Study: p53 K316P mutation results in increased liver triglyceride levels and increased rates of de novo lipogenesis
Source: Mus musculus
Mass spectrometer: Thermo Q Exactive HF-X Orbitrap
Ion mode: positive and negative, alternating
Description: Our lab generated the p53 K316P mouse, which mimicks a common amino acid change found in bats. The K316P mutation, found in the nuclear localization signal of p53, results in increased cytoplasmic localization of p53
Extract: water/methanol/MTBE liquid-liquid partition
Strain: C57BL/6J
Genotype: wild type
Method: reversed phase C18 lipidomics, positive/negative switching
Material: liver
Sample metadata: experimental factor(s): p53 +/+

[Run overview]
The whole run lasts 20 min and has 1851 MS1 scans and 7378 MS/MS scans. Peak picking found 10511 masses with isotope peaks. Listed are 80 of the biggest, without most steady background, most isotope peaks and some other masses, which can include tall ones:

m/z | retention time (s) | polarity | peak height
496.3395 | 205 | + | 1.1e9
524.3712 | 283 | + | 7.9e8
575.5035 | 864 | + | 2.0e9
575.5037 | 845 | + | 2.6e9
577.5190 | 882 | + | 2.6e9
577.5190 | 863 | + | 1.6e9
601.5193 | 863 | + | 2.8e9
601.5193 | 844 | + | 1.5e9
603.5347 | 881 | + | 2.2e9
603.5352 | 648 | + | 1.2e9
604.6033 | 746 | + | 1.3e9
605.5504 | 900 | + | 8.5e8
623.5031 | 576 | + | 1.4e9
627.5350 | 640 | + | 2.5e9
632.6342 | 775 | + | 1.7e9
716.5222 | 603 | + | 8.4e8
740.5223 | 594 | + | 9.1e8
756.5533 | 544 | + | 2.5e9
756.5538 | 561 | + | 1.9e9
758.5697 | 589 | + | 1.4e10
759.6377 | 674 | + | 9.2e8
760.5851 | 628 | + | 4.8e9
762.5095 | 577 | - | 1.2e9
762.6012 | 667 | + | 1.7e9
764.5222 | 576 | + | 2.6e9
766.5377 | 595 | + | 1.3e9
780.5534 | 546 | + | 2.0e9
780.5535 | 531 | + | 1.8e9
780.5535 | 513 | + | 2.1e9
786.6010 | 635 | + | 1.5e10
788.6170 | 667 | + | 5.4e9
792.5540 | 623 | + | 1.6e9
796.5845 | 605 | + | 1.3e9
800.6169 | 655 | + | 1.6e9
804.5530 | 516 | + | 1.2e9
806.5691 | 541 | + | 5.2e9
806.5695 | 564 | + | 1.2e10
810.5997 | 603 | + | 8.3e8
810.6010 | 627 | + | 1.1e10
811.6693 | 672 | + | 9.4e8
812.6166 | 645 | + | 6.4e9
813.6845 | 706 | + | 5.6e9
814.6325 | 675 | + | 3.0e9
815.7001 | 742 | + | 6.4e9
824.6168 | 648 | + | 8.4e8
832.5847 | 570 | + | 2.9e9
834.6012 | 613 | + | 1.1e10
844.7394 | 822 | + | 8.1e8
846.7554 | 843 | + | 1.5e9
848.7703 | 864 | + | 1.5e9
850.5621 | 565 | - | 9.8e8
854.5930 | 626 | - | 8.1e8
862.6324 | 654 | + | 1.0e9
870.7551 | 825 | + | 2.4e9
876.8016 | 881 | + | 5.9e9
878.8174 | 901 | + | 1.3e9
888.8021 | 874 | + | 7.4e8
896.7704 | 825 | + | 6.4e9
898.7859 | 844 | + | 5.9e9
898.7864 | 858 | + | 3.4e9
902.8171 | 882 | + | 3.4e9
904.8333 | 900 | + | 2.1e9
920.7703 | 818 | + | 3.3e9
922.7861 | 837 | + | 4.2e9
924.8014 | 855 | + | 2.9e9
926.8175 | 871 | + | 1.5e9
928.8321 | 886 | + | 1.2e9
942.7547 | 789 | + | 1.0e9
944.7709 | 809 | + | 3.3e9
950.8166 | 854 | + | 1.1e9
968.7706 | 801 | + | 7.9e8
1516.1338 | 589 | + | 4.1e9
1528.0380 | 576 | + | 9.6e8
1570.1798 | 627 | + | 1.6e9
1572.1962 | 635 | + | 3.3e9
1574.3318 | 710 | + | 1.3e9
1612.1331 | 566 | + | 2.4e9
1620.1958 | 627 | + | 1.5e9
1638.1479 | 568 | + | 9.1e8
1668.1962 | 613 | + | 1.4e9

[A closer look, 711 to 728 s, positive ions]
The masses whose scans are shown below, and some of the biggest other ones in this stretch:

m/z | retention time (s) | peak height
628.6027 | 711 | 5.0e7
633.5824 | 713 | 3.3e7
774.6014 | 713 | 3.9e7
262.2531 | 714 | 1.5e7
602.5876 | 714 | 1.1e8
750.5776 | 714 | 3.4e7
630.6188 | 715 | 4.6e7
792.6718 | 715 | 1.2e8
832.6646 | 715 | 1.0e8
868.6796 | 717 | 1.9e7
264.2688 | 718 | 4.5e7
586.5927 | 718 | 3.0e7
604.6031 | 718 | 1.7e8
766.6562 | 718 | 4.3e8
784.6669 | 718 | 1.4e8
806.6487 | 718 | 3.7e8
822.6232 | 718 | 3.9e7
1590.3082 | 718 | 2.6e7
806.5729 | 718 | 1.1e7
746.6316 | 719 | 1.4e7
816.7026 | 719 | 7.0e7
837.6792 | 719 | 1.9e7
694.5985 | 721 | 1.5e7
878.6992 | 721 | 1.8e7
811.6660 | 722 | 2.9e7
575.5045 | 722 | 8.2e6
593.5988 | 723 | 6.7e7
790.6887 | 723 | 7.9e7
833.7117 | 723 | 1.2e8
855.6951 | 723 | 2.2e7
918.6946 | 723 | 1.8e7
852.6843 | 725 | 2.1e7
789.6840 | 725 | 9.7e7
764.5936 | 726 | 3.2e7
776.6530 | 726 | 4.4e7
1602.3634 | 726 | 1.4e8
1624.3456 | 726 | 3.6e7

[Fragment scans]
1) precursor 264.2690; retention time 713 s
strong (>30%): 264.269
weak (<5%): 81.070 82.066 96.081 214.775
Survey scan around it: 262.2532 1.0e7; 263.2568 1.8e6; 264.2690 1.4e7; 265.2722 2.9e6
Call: The ion is C18H34N+. Possibly formed in the source. Confidence 0.99.
Assigned peaks: 81.070: C6H9+ loss of C12H25N | 82.066: C5H8N+ loss of C13H26 | 96.081: C6H10N+ loss of C12H24 | 264.269: precursor

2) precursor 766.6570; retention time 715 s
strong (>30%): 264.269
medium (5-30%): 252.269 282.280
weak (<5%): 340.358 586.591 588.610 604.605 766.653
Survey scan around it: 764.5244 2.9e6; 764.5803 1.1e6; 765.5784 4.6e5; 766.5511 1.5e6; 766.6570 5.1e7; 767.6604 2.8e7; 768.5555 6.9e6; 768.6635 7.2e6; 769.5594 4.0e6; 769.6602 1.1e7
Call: Likely formula C46H89NO8 ([M+H-H2O]+, ion C46H88NO7+). Confidence 0.98. Class: Sphingolipids.
Assigned peaks: 252.269: C17H34N+ | 264.269: C18H34N+ | 282.280: C18H36NO+ | 766.653: precursor

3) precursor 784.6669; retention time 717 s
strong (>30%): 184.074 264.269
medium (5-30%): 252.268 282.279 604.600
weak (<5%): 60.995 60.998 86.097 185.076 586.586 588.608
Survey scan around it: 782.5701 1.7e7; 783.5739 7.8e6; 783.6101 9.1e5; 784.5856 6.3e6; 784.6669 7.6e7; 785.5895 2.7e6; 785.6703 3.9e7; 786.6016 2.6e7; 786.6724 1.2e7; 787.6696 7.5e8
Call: hexosylceramide; HexCer 18:1;O2/22:0; C46H89NO8; [M+H]+.
Assigned peaks: 264.269: C18H34N+ | 282.279: C18H36NO+

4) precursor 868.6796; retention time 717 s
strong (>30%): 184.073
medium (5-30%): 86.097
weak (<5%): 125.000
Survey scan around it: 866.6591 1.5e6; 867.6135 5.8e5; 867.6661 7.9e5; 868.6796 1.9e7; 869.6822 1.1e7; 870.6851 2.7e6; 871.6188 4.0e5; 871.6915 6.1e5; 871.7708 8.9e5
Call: Likely formula C50H94NO8P ([M+H]+, ion C50H95NO8P+). Confidence 0.92. Class: Glycerophospholipids.
Assigned peaks: 86.097: C5H12N+ | 184.073: C5H15NO4P+

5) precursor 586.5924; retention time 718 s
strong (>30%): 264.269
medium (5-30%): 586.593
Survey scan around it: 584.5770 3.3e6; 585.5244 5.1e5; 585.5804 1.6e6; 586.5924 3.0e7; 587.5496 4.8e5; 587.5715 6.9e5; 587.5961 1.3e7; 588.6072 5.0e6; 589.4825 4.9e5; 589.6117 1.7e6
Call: Likely formula C40H79NO3 ([M+H-2H2O]+, ion C40H76NO+). Confidence 0.85. Class: Sphingolipids.
Assigned peaks: 264.269: C18H34N+ | 586.593: precursor

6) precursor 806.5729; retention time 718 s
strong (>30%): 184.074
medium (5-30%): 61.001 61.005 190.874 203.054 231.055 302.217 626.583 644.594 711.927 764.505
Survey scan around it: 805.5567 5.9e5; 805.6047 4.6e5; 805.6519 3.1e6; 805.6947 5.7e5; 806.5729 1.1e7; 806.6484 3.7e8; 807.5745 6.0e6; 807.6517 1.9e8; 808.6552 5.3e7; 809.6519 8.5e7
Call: Likely the lipid PC 38:6 (C46H80NO8P, [M+H]+). A better scan would help confirm this. Confidence 0.86. The spectrum may be mixed.
Assigned peaks: 184.074: C5H15NO4P+

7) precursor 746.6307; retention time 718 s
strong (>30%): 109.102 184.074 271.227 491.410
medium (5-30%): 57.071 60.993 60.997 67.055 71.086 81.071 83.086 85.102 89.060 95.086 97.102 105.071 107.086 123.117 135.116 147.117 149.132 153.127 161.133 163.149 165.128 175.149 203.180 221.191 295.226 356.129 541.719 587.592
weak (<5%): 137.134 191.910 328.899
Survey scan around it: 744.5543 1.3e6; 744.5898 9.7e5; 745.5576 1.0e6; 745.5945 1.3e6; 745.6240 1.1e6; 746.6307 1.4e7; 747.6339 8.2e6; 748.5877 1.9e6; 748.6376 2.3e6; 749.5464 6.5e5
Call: Level 4: C46H80O6 | [M+NH4]+.
Assigned peaks: 57.071: C4H9+ | 60.993: CHO3+ | 67.055: C5H7+ | 71.086: C5H11+ | 81.071: C6H9+ | 83.086: C6H11+ | 85.102: C6H13+ | 95.086: C7H11+ | 97.102: C7H13+ | 105.071: C8H9+ | 107.086: C8H11+ | 109.102: C8H13+ | 123.117: C9H15+ | 137.134: C10H17+ | 147.117: C11H15+ | 149.132: C11H17+ | 153.127: C10H17O+ | 161.133: C12H17+ | 163.149: C12H19+ | 165.128: C11H17O+ | 175.149: C13H19+ | 203.180: C15H23+ | 221.191: C15H25O+ | 271.227: C16H31O3+ | 491.410: C31H55O4+

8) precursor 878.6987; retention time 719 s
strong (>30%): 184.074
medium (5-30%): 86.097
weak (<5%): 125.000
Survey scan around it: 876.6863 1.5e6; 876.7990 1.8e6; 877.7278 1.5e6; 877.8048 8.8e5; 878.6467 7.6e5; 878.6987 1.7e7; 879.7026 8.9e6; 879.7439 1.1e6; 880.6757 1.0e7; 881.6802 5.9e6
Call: Lipid PC O-44:5 (C52H96NO7P, [M+H]+); chains and positions are not fixed. Confidence 0.98.
Assigned peaks: 86.097: C5H12N+ | 184.074: C5H15NO4P+

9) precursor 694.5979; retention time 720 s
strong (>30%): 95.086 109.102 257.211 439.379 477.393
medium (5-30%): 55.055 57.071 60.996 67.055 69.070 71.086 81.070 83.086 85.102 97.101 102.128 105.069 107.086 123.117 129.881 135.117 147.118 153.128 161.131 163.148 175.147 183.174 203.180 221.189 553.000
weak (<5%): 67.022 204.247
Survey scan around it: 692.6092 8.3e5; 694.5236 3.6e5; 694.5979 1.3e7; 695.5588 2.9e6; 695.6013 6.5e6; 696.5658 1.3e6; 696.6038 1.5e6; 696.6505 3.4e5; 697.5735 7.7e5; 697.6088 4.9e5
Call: Level 3: TG 39:2 | C42H76O6 | [M+NH4]+.
Assigned peaks: 55.055: C4H7+ | 57.071: C4H9+ | 67.055: C5H7+ | 69.070: C5H9+ | 71.086: C5H11+ | 81.070: C6H9+ | 83.086: C6H11+ | 85.102: C6H13+ | 95.086: C7H11+ | 97.101: C7H13+ | 102.128: C6H16N+ | 105.069: C8H9+ | 107.086: C8H11+ | 109.102: C8H13+ | 123.117: C9H15+ | 135.117: C10H15+ | 147.118: C11H15+ | 153.128: C10H17O+ | 163.148: C12H19+ | 183.174: C12H23O+ | 203.180: C15H23+ | 257.211: C15H29O3+ | 439.379: C27H51O4+

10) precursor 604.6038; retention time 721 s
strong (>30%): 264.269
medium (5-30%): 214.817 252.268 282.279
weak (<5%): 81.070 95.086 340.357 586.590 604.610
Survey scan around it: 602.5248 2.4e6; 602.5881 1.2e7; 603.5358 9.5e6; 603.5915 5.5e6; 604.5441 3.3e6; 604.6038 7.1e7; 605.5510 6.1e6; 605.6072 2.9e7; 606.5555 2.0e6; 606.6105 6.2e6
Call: Elutes with scan 5, and the two masses fit one molecule, C40H79NO3, as [M+H-2H2O]+ there and [M+H-H2O]+ here. Lipid: Cer 18:1;O2/22:0 (C40H79NO3, [M+H-H2O]+).
Assigned peaks: 252.268: C17H34N+ | 264.269: C18H34N+ | 282.279: C18H36NO+ | 604.610: precursor

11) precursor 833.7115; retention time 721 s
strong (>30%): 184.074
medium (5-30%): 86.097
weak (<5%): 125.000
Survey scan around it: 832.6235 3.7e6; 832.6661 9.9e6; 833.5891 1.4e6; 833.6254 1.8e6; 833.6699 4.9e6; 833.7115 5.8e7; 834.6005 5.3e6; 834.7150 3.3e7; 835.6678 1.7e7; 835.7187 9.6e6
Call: Likely the lipid SM 42:0;O3 (C47H97N2O7P, [M+H]+). A better scan would help confirm this. Confidence 0.80.
Assigned peaks: 86.097: C5H12N+ | 184.074: C5H15NO4P+

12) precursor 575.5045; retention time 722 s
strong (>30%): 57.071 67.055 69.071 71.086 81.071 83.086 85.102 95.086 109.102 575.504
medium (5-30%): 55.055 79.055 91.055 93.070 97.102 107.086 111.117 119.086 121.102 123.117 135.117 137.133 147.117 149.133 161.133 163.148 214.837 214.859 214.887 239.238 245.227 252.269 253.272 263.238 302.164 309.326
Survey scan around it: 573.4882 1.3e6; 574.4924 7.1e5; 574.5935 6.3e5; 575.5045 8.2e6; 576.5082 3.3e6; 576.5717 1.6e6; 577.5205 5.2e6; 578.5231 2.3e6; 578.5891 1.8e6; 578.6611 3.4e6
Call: Likely formula C37H68O5 ([M+H-H2O]+, ion C37H67O4+). Confidence 0.94. Class: Glycerolipids.
Assigned peaks: 55.055: C4H7+ | 57.071: C4H9+ | 67.055: C5H7+ | 69.071: C5H9+ | 71.086: C5H11+ | 79.055: C6H7+ | 81.071: C6H9+ | 83.086: C6H11+ | 85.102: C6H13+ | 91.055: C7H7+ | 93.070: C7H9+ | 95.086: C7H11+ | 97.102: C7H13+ | 107.086: C8H11+ | 109.102: C8H13+ | 111.117: C8H15+ | 119.086: C9H11+ | 121.102: C9H13+ | 123.117: C9H15+ | 135.117: C10H15+ | 137.133: C10H17+ | 147.117: C11H15+ | 149.133: C11H17+ | 161.133: C12H17+ | 163.148: C12H19+ | 239.238: C16H31O+ | 245.227: C18H29+ | 263.238: C18H31O+ | 575.504: precursor

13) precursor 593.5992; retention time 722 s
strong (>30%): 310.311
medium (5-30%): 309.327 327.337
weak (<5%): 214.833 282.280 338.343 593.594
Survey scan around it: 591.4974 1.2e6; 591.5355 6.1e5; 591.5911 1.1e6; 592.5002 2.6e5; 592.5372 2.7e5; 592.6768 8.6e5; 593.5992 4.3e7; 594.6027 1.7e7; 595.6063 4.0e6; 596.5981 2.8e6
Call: Likely CCCCCCCCCCCCCCCCCC(=O)NCCNC(=O)CCCCCCCCCCCCCCCCC or a close isomer (C38H76N2O2, [M+H]+). Confidence 0.75. Class: Fatty Acyls.
Assigned peaks: 309.327: C20H41N2+ | 310.311: C20H40NO+ | 327.337: C20H43N2O+ | 593.594: precursor

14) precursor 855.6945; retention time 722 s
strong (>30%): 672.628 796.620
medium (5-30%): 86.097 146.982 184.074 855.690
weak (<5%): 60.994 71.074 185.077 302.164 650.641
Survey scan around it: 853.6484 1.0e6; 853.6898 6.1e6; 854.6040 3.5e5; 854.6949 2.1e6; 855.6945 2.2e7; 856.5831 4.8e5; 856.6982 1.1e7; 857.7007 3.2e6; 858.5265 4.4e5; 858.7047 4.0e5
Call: Comes out with scan 11, and the two masses fit one molecule, C47H97N2O7P, as [M+H]+ there and [M+Na]+ here. Likely the lipid SM 42:0;O3 (C47H97N2O7P, [M+Na]+). This ion alone may not settle the call. Confidence 0.73.
Assigned peaks: 86.097: C5H12N+ | 146.982: C2H5NaO4P+ | 672.628: C42H83NNaO3+ loss of C5H14NO4P | 796.620: C44H88NNaO7P+ loss of C3H9N | 855.690: precursor

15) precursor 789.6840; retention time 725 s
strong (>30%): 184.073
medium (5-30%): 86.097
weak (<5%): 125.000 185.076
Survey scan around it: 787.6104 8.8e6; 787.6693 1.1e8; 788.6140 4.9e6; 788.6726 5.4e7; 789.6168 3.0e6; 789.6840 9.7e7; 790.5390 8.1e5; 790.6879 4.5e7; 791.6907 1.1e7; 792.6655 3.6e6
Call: Fragments are those of a sphingomyelin. Mass fits SM 40:0;O2, C45H93N2O6P, as [M+H]+.
Assigned peaks: 86.097: C5H12N+ | 184.073: C5H15NO4P+

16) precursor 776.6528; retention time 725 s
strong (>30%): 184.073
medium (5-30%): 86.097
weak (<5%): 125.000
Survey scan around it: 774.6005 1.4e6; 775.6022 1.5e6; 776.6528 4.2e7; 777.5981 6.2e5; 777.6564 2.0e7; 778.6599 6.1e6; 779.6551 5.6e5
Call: Lipid: PC O-36:0 (C44H90NO7P, [M+H]+).
Assigned peaks: 86.097: C5H12N+ | 184.073: C5H15NO4P+

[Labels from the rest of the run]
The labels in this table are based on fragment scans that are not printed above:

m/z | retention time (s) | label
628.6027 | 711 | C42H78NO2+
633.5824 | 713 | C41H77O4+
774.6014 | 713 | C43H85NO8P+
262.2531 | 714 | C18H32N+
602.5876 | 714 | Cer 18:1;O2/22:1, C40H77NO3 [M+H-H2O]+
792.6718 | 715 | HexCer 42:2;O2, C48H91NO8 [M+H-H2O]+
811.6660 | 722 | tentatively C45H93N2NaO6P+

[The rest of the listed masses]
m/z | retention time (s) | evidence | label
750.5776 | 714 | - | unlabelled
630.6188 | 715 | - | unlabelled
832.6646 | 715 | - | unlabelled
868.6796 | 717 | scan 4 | probably C50H94NO8P [M+H]+
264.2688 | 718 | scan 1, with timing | C18H34N+, probably an in-source fragment of the molecule that gives 784.6669 (HexCer 18:1;O2/22:0)
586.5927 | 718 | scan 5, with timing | probably [M+H-2H2O]+ of the molecule that gives 604.6031 (Cer 18:1;O2/22:0)
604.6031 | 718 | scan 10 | Cer 18:1;O2/22:0, C40H79NO3 [M+H-H2O]+
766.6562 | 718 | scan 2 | probably C46H89NO8 [M+H-H2O]+
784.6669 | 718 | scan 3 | HexCer 18:1;O2/22:0, C46H89NO8 [M+H]+
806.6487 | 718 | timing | probably [M+Na]+ of the molecule that gives 784.6669 (HexCer 18:1;O2/22:0)
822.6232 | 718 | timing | probably [M+K]+ of the molecule that gives 784.6669 (HexCer 18:1;O2/22:0)
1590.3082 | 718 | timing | probably [2M+Na]+ of the molecule that gives 784.6669 (HexCer 18:1;O2/22:0)
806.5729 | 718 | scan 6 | likely PC 38:6, C46H80NO8P [M+H]+ (the spectrum may be mixed)
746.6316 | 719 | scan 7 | probably C46H80O6 [M+NH4]+
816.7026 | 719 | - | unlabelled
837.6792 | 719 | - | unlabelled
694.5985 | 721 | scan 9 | TG 39:2, C42H76O6 [M+NH4]+
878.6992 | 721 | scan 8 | PC O-44:5, C52H96NO7P [M+H]+
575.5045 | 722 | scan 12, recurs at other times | probably C37H68O5 [M+H-H2O]+ (perhaps background, or a peak's tail)
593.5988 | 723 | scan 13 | likely CCCCCCCCCCCCCCCCCC(=O)NCCNC(=O)CCCCCCCCCCCCCCCCC or an isomer, C38H76N2O2 [M+H]+, usually a lab contaminant
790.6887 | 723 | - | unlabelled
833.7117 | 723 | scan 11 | likely SM 42:0;O3, C47H97N2O7P [M+H]+
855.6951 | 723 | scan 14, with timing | probably [M+Na]+ of the molecule that gives 833.7117 (likely SM 42:0;O3)
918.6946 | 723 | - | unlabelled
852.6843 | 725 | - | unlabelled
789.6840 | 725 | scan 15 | SM 40:0;O2, C45H93N2O6P [M+H]+
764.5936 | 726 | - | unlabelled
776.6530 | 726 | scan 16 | PC O-36:0, C44H90NO7P [M+H]+
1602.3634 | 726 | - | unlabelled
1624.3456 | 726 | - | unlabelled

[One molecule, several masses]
- At 718 s, 5 masses probably come from one molecule, HexCer 18:1;O2/22:0 (C46H89NO8): 784.6669 [M+H]+, 806.6487 [M+Na]+, 822.6232 [M+K]+, 1590.3082 [2M+Na]+ and 264.2688 fragment.
- At 718 s, 2 masses probably come from one molecule, Cer 18:1;O2/22:0 (C40H79NO3): 604.6031 [M+H-H2O]+ and 586.5927 [M+H-2H2O]+.
- At 723 s, 2 masses probably come from one molecule, likely SM 42:0;O3 (C47H97N2O7P): 833.7117 [M+H]+ and 855.6951 [M+Na]+.